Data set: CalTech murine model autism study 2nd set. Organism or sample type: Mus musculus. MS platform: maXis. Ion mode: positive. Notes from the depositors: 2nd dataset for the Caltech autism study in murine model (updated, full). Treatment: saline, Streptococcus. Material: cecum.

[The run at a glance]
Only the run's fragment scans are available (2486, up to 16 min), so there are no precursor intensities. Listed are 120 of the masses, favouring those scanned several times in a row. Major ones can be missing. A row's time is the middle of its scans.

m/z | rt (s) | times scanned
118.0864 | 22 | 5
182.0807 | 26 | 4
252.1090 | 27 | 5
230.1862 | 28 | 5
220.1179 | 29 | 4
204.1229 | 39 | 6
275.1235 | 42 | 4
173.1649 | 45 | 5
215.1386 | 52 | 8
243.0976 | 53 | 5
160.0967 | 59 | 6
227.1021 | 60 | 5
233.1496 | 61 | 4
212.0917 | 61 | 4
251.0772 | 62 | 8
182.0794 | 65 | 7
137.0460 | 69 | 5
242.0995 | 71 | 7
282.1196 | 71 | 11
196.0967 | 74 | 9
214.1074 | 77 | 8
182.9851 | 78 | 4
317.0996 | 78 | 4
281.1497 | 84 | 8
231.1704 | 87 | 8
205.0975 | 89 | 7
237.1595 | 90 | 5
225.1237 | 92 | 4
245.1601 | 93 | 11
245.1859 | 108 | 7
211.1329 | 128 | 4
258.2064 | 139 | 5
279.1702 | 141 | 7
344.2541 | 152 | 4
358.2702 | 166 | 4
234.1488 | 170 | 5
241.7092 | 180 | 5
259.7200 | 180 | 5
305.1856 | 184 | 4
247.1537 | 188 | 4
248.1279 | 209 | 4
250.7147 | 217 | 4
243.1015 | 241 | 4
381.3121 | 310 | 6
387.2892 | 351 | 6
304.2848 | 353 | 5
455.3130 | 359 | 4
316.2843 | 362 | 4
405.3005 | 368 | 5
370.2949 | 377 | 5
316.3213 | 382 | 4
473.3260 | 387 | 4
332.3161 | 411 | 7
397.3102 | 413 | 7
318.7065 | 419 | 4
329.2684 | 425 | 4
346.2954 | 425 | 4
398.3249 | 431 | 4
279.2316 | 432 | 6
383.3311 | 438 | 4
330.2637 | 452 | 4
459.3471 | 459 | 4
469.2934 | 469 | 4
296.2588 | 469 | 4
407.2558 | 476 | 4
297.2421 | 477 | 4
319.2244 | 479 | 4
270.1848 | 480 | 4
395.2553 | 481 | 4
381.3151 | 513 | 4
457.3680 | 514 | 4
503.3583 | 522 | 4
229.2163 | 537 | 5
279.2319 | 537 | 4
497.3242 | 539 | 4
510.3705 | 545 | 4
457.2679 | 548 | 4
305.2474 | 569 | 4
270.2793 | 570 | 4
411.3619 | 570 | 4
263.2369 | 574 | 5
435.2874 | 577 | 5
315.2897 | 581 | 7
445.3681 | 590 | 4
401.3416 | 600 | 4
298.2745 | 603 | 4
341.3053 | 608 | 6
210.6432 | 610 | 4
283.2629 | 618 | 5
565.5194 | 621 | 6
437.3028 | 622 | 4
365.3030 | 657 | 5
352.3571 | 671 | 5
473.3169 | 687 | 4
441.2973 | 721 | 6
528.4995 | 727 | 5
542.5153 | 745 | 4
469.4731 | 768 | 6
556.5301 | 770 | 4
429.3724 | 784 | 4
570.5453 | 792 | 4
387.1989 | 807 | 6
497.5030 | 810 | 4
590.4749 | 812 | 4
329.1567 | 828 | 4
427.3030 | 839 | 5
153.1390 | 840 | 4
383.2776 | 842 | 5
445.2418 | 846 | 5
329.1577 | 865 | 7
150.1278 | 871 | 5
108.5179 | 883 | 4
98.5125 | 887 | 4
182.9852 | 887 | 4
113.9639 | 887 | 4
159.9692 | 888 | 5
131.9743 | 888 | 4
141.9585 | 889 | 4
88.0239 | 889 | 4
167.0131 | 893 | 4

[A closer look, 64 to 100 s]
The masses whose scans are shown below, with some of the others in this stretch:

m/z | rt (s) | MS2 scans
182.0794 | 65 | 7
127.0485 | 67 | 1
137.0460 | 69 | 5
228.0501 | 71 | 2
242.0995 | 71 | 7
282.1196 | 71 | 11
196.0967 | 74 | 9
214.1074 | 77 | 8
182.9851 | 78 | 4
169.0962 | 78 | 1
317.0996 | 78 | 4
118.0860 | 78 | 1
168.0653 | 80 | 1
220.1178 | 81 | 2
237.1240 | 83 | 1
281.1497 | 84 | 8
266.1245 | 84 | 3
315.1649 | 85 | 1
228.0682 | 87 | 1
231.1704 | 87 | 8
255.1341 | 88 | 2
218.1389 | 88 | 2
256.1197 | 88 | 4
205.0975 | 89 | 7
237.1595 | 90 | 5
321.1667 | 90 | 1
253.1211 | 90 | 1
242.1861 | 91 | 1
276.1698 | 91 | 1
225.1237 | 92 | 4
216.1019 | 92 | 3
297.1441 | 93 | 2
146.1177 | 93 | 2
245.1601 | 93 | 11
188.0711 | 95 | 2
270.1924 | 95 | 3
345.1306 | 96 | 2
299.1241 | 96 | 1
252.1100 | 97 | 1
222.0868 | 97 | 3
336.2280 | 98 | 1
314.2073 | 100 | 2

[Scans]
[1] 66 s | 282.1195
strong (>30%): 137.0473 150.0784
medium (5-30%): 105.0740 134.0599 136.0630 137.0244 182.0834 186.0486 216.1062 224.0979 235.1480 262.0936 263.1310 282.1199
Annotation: Ion formula C11H16N5O4+; adduct and structure open.
Fragment ions: 282.1199: C11H16N5O4+ precursor; 150.0784: C6H8N5+ (C5H8O4 lost); 137.0473: C7H7NO2+•; 137.0244: C7H5O3+ (C4H11N5O lost); 136.0630: C5H6N5+ (C6H10O4 lost); 134.0599: C8H8NO+ (C3H8N4O3 lost)

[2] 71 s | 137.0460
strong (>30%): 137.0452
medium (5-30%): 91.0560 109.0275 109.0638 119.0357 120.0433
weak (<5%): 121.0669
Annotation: C5H5N4O+; most likely C5H4N4O as [M+H]+. No structure assigned.
Fragment ions: 137.0452: C5H5N4O+ precursor; 120.0433: C5H4N4+•; 119.0357: C5H3N4+ (H2O lost); 109.0275: C4H3N3O+•
Chance of each structure for C5H4N4O [M+H]+: 0.11 3-hydroxyimidazo[4,5-d]pyridazine, On1cnc2cnncc21; 0.06 9-hydroxypurine, On1cnc2cncnc21; 0.04 Allopurinol, Oc1ncnc2n[nH]cc12; 0.79 something else

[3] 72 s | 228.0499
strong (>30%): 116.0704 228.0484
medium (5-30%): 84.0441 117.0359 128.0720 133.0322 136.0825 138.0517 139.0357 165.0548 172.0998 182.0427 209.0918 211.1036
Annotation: Small ions: 128.0720 C6H10NO2+, 84.0441 C4H6NO+. Possible markers: 84.0441 (glutamate or glutamine fragment).

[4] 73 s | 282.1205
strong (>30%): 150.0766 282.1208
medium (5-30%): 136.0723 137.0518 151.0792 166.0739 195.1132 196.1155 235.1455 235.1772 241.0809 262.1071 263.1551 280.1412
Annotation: Ion formula C11H16N5O4+; adduct and structure open.
Fragment ions: 282.1208: C11H16N5O4+ precursor; 195.1132: C10H15N2O2+ (CHN3O2 lost); 136.0723: C3H10N3O3+ (C8H6N2O lost)

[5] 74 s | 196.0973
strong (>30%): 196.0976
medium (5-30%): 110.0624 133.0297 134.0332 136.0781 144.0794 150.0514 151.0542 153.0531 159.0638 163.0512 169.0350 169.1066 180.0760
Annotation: Ion formula probably C10H14NO3+.

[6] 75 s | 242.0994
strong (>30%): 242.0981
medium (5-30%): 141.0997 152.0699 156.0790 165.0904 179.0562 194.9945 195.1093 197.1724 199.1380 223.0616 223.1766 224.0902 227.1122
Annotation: Ion formula probably C9H17NNaO5+. Another ion of the same compound would help confirm this.

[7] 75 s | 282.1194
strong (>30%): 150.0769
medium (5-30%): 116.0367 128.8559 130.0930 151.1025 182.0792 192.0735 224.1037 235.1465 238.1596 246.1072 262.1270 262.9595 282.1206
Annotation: Ion formula C11H16N5O4+; adduct and structure open.
Fragment ions: 282.1206: C11H16N5O4+ precursor; 224.1037: C10H14N3O3+ (CH2N2O lost); 182.0792: C7H10N4O2+•

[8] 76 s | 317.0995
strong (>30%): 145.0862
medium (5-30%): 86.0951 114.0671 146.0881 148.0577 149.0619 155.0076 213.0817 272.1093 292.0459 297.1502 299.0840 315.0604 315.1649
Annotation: Ion formula probably C10H22O9P+. Likely class: Glycerophospholipids.
Fragment ions: 145.0862: C7H13O3+ (C3H9O6P lost)
Chance of each structure for C10H21O9P [M+H]+: 0.26 PG 4:0, CCCC(=O)OCC(O)COP(=O)(O)OCC(O)CO; 0.13 CC(C)C(=O)OCC(O)COP(=O)(O)OCC(O)CO; 0.10 CCC(=O)OCC(COP(=O)(O)OCC(O)CO)OC; 0.51 something else

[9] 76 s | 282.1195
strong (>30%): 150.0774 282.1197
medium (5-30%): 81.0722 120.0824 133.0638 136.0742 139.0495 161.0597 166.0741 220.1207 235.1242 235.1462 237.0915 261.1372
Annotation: Ion formula probably C11H16N5O4+.
Fragment ions: 282.1197: C11H16N5O4+ precursor; 220.1207: C10H14N5O+ (CH2O3 lost); 166.0741: C8H10N2O2+•; 150.0774: C6H8N5+ (C5H8O4 lost); 139.0495: C6H7N2O2+ (C5H9N3O2 lost)

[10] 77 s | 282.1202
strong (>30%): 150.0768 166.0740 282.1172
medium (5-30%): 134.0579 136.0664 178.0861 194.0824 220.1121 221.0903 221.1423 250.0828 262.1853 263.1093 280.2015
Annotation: Ion formula probably C11H16N5O4+.
Fragment ions: 282.1172: C11H16N5O4+ precursor; 221.0903: C9H11N5O2+•; 166.0740: C8H10N2O2+•

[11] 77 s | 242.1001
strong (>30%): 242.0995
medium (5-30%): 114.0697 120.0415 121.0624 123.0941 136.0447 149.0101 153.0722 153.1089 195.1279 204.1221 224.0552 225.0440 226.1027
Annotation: Ion formula probably C9H17NNaO5+. Another ion of the same compound would help confirm this.

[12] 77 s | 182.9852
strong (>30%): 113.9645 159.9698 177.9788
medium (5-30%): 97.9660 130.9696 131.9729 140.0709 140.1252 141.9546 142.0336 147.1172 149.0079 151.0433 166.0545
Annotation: Likely inorganic or metal-containing ion.

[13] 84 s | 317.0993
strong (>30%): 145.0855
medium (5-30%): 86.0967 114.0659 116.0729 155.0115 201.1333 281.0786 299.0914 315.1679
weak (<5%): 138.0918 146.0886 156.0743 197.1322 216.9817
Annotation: C10H22O9P+; most likely C10H21O9P as [M+H]+. No structure assigned.
Fragment ions: 299.0914: C10H20O8P+ (H2O lost); 281.0786: C10H18O7P+ (2 H2O lost); 155.0115: C3H8O5P+ (C7H14O4 lost); 145.0855: C7H13O3+ (C3H9O6P lost)
Chance of each structure for C10H21O9P [M+H]+: 0.41 PG 4:0, CCCC(=O)OCC(O)COP(=O)(O)OCC(O)CO; 0.10 CC(C)C(=O)OCC(O)COP(=O)(O)OCC(O)CO; 0.04 CCC(=O)OCC(COP(=O)(O)OCC(O)CO)OC; 0.45 something else

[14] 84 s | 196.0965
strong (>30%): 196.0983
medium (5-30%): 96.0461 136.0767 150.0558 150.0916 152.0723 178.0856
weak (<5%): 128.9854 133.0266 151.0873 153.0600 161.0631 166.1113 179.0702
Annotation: C10H14NO3+; most likely C10H13NO3 as [M+H]+. No structure assigned.

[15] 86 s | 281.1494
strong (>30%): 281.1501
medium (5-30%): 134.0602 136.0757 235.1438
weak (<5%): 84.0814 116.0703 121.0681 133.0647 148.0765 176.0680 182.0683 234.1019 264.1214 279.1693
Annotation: Ion formula probably C14H21N2O4+.
Fragment ions: 281.1501: C14H21N2O4+ precursor; 264.1214: C14H18NO4+ (NH3 lost); 235.1438: C13H19N2O2+ (CH2O2 lost); 234.1019: C12H14N2O3+•; 182.0683: C8H10N2O3+•; 148.0765: C9H10NO+ (C5H11NO3 lost); 136.0757: C8H10NO+ (C6H11NO3 lost); 134.0602: C8H8NO+ (C6H13NO3 lost); 133.0647: C9H9O+ (C5H12N2O3 lost); 116.0703: C5H10NO2+ (C9H11NO2 lost); 84.0814: C5H10N+ (C9H11NO4 lost)

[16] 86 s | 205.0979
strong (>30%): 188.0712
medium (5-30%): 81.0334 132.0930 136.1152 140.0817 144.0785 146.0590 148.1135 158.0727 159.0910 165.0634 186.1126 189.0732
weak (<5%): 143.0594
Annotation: C11H13N2O2+; most likely C11H12N2O2 as [M+H]+. No structure assigned.
Fragment ions: 188.0712: C11H10NO2+ (NH3 lost); 159.0910: C10H11N2+ (CH2O2 lost); 143.0594: C9H7N2+ (C2H6O2 lost); 81.0334: C5H5O+ (C6H8N2O lost)
Chance of each structure for C11H12N2O2 [M+H]+: 0.25 Tryptophan, NC(Cc1c[nH]c2ccccc12)C(=O)O; 0.75 something else

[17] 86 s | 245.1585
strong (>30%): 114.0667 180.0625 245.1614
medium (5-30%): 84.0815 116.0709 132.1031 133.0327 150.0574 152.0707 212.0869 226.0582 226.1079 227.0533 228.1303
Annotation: Small ions: 132.1031 C6H14NO2+.

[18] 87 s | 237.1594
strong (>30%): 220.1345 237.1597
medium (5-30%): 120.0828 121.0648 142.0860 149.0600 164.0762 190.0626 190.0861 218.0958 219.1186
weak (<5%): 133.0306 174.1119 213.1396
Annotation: Ion formula probably C13H21N2O2+.

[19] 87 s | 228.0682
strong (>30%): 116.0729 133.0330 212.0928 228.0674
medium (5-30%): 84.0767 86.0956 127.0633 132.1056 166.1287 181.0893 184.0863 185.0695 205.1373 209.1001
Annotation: Small ions: 86.0956 C5H12N+. Possible markers: 86.0956 (leucine or isoleucine immonium).

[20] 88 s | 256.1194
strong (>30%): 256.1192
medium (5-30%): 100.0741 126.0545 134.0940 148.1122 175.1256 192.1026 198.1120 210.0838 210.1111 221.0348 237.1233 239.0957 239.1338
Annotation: Mass differences fit CH2O2 + H2O to 192.1026. Small ions: 148.1122 C10H14N+.

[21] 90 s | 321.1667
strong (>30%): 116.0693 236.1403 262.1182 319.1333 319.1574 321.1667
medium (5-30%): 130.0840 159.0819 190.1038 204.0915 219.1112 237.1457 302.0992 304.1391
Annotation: Mass differences fit NH3 to 304.1391.

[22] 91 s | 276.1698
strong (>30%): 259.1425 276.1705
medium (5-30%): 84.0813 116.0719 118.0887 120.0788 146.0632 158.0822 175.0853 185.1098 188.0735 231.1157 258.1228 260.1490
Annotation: Mass differences fit NH3 to 259.1425. Tentative formulas, best first: C15H22N3O2+, score 0.58. The first would be C15H21N3O2 as [M+H]+. If C15H22N3O2+: peaks explained: 259.1425 C15H19N2O2+, 116.0719 C5H10NO2+, 84.0813 C5H10N+.

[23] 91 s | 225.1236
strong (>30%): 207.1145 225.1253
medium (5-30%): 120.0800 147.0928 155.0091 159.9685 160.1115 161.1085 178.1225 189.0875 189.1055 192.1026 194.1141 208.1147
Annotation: C11H17N2O3+; most likely C11H16N2O3 as [M+H]+. No structure assigned.
Fragment ions: 225.1253: C11H17N2O3+ precursor; 207.1145: C11H15N2O2+ (H2O lost); 161.1085: C10H13N2+ (CH2O2 + H2O lost); 147.0928: C9H11N2+ (C2H6O3 lost); 120.0800: C8H10N+ (C3H7NO3 lost)
Chance of each structure for C11H16N2O3 [M+H]+: 0.10 Nifenalol, CC(C)NCC(O)c1ccc([N+](=O)[O-])cc1; 0.90 something else

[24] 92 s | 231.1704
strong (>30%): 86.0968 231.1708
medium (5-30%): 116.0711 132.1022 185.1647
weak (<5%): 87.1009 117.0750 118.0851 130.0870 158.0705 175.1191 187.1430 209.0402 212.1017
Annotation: C11H23N2O3+; most likely C11H22N2O3 as [M+H]+. No structure assigned.
Fragment ions: 231.1708: C11H23N2O3+ precursor; 187.1430: C9H19N2O2+ (C2H4O lost); 185.1647: C10H21N2O+ (CH2O2 lost); 132.1022: C6H14NO2+ (C5H9NO lost); 130.0870: C6H12NO2+ (C5H11NO lost); 116.0711: C5H10NO2+ (C6H13NO lost); 86.0968: C5H12N+ (C6H11NO3 lost)

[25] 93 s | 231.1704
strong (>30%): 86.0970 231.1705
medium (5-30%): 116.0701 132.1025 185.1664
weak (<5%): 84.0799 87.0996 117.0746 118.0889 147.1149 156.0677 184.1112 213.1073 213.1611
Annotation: C11H23N2O3+; most likely C11H22N2O3 as [M+H]+. No structure assigned.
Fragment ions: 231.1705: C11H23N2O3+ precursor; 213.1611: C11H21N2O2+ (H2O lost); 185.1664: C10H21N2O+ (CH2O2 lost); 132.1025: C6H14NO2+ (C5H9NO lost); 116.0701: C5H10NO2+ (C6H13NO lost); 86.0970: C5H12N+ (C6H11NO3 lost); 84.0799: C5H10N+ (C6H13NO3 lost)

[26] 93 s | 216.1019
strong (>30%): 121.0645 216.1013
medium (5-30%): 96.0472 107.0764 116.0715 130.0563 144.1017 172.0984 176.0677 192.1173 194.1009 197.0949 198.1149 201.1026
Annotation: C13H14NO2+; most likely C13H13NO2 as [M+H]+. No structure assigned.

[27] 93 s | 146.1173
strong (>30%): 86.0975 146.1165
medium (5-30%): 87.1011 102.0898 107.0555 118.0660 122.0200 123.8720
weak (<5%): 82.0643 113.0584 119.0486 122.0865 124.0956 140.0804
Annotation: Ion formula C7H16NO2+; adduct and structure open.
Fragment ions: 146.1165: C7H16NO2+ precursor; 86.0975: C5H12N+ (C2H4O2 lost); 82.0643: C5H8N+

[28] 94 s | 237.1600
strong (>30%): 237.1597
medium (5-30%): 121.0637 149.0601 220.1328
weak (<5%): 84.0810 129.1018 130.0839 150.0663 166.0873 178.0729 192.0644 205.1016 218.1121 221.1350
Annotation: C13H21N2O2+; most likely C13H20N2O2 as [M+H]+. No structure assigned.
Fragment ions: 237.1597: C13H21N2O2+ precursor; 220.1328: C13H18NO2+ (NH3 lost); 166.0873: C9H12NO2+ (C4H9N lost); 149.0601: C9H9O2+ (C4H12N2 lost); 129.1018: C6H13N2O+ (C7H8O lost); 121.0637: C8H9O+ (C5H12N2O lost); 84.0810: C5H10N+ (C8H11NO2 lost)
Chance of each structure for C13H20N2O2 [M+H]+: 0.31 N-(4-aminobutyl)-3-(2-hydroxyphenyl)propanamide, NCCCCNC(=O)CCc1ccccc1O; 0.09 N-(4-aminobutyl)-3-(4-hydroxyphenyl)propanimidic acid, NCCCCNC(=O)CCc1ccc(O)cc1; 0.60 something else

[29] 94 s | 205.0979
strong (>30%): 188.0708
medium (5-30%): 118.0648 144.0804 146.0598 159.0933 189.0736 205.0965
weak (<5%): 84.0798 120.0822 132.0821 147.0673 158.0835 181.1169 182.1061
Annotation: Formula C11H12N2O2, ion [M+H]+. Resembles Tryptophan (NC(Cc1c[nH]c2ccccc12)C(=O)O) but not peak for peak; possibly an isomer. The spectrum does not separate it from O=C(O)CNCc1c[nH]c2ccccc12.
Fragment ions: 205.0965: C11H13N2O2+ precursor; 188.0708: C11H10NO2+ (NH3 lost); 146.0598: C9H8NO+ (C2H5NO lost); 144.0804: C10H10N+ (CH3NO2 lost); 132.0821: C9H10N+ (C2H3NO2 lost); 118.0648: C8H8N+ (C3H5NO2 lost)

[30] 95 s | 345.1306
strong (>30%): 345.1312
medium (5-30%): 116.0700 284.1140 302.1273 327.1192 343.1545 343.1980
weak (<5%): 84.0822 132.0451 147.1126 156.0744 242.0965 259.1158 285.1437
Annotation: Mass differences fit H2O to 327.1192. Small ions: 147.1126 C6H15N2O2+, 116.0700 C5H10NO2+, 84.0822 C5H10N+. Possible markers: 84.0822 (lysine or pipecolate immonium).

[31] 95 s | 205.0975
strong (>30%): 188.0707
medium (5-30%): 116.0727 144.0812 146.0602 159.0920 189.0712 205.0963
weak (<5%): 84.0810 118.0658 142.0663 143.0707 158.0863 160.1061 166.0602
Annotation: Formula C11H12N2O2, ion [M+H]+. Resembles Tryptophan (NC(Cc1c[nH]c2ccccc12)C(=O)O) but not peak for peak; possibly an isomer. Ambiguous: O=C(O)CNCc1c[nH]c2ccccc12 fits too.
Fragment ions: 205.0963: C11H13N2O2+ precursor; 188.0707: C11H10NO2+ (NH3 lost); 159.0920: C10H11N2+ (CH2O2 lost); 146.0602: C9H8NO+ (C2H5NO lost); 144.0812: C10H10N+ (CH3NO2 lost); 142.0663: C10H8N+ (CH5NO2 lost); 118.0658: C8H8N+ (C3H5NO2 lost)

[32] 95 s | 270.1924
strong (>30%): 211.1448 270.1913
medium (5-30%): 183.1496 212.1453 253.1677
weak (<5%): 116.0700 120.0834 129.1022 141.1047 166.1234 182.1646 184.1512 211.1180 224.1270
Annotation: C12H24N5O2+; most likely C12H23N5O2 as [M+H]+. No structure assigned. Likely class: Carboxylic acids and derivatives.
Fragment ions: 270.1913: C12H24N5O2+ precursor; 253.1677: C12H21N4O2+ (NH3 lost); 211.1448: C11H19N2O2+ (CH5N3 lost); 211.1180: C9H15N4O2+ (C3H9N lost); 183.1496: C10H19N2O+ (C2H5N3O lost); 182.1646: C10H20N3+ (C2H4N2O2 lost); 166.1234: C10H16NO+ (C2H8N4O lost); 129.1022: C6H13N2O+ (C6H11N3O lost); 116.0700: C5H10NO2+ (C7H14N4 lost)
Chance of each structure for C12H23N5O2 [M+H]+: 0.36 cyclo(L-Leu-Arg), CC(C)CC1NC(=O)C(CCCNC(=N)N)NC1=O; 0.08 CCC(C)C1NC(=O)C(CCCNC(=N)N)NC1=O (in silico); 0.56 something else

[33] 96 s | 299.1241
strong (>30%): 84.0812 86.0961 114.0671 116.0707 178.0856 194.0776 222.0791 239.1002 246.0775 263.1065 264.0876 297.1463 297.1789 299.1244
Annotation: Ion formula probably C13H19N2O6+.
Fragment ions: 299.1244: C13H19N2O6+ precursor; 264.0876: C13H14NO5+ (H2O + NH3 lost); 246.0775: C13H12NO4+ (2 H2O + NH3 lost); 178.0856: C10H12NO2+ (C3H7NO4 lost); 116.0707: C5H10NO2+ (C8H9NO4 lost); 86.0961: C5H12N+; 84.0812: C5H10N+

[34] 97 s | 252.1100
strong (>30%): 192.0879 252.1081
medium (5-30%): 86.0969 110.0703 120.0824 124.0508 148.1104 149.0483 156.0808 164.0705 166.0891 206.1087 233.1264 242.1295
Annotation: Mass differences fit C2H4O2 to 192.0879. Small ions: 156.0808 C11H10N+, 86.0969 C5H12N+.

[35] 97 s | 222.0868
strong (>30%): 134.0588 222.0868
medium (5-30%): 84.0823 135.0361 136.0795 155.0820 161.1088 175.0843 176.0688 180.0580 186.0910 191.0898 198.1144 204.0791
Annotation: Ion formula probably C10H12N3O3+. A better scan would help confirm this.

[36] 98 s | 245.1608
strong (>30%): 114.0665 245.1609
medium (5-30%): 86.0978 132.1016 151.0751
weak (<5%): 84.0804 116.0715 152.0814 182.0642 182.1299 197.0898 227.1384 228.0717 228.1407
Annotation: C10H21N4O3+; most likely C10H20N4O3 as [M+H]+. No structure assigned.
Fragment ions: 245.1609: C10H21N4O3+ precursor; 182.1299: C9H16N3O+ (CH5NO2 lost); 132.1016: C6H14NO2+ (C4H7N3O lost); 114.0665: C4H8N3O+ (C6H13NO2 lost); 86.0978: C5H12N+ (C5H9N3O3 lost); 84.0804: C5H10N+ (C5H11N3O3 lost)
Chance of each structure for C10H20N4O3 [M+H]+: 0.07 CCC(C)C(NC(=O)CN(C)C(=N)N)C(=O)O; 0.05 CC(C)CC(NC(=O)CN(C)C(=N)N)C(=O)O; 0.88 something else

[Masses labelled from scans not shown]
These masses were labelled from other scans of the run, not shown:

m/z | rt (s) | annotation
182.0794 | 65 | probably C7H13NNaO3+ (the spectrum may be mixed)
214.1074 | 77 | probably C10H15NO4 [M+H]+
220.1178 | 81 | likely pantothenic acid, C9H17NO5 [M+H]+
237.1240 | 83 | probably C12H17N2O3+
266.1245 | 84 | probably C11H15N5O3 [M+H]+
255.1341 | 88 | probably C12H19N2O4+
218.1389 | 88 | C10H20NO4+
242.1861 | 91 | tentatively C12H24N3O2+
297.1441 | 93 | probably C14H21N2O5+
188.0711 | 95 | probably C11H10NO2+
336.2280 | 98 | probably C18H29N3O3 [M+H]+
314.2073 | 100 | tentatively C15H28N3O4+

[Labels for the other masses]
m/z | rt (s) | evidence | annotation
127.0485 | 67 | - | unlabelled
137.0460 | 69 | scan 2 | probably C5H4N4O [M+H]+
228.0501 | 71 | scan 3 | unlabelled
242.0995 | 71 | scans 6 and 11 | tentatively C9H17NNaO5+
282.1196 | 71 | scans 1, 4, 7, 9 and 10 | C11H16N5O4+
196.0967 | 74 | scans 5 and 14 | probably C10H13NO3 [M+H]+
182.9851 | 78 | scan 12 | probably an inorganic or metal-containing ion
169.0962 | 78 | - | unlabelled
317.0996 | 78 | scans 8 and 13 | probably C10H21O9P [M+H]+
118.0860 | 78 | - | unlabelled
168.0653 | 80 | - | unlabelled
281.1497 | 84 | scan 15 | tentatively C14H21N2O4+
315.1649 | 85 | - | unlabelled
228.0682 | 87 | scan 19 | unlabelled
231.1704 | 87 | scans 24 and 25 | probably C11H22N2O3 [M+H]+
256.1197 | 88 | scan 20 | unlabelled
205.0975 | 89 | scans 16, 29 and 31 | tentatively Tryptophan or an isomer, C11H12N2O2 [M+H]+
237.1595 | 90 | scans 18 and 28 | probably C13H20N2O2 [M+H]+
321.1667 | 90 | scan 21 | unlabelled
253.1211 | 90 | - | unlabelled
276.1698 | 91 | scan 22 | unlabelled
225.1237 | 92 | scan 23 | probably C11H16N2O3 [M+H]+
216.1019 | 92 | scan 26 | probably C13H13NO2 [M+H]+
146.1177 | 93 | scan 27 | C7H16NO2+
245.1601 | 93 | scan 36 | probably C10H20N4O3 [M+H]+
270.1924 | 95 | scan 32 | probably C12H23N5O2 [M+H]+
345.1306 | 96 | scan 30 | unlabelled
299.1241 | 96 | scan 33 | tentatively C13H19N2O6+
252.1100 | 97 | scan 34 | unlabelled
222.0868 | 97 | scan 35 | tentatively C10H12N3O3+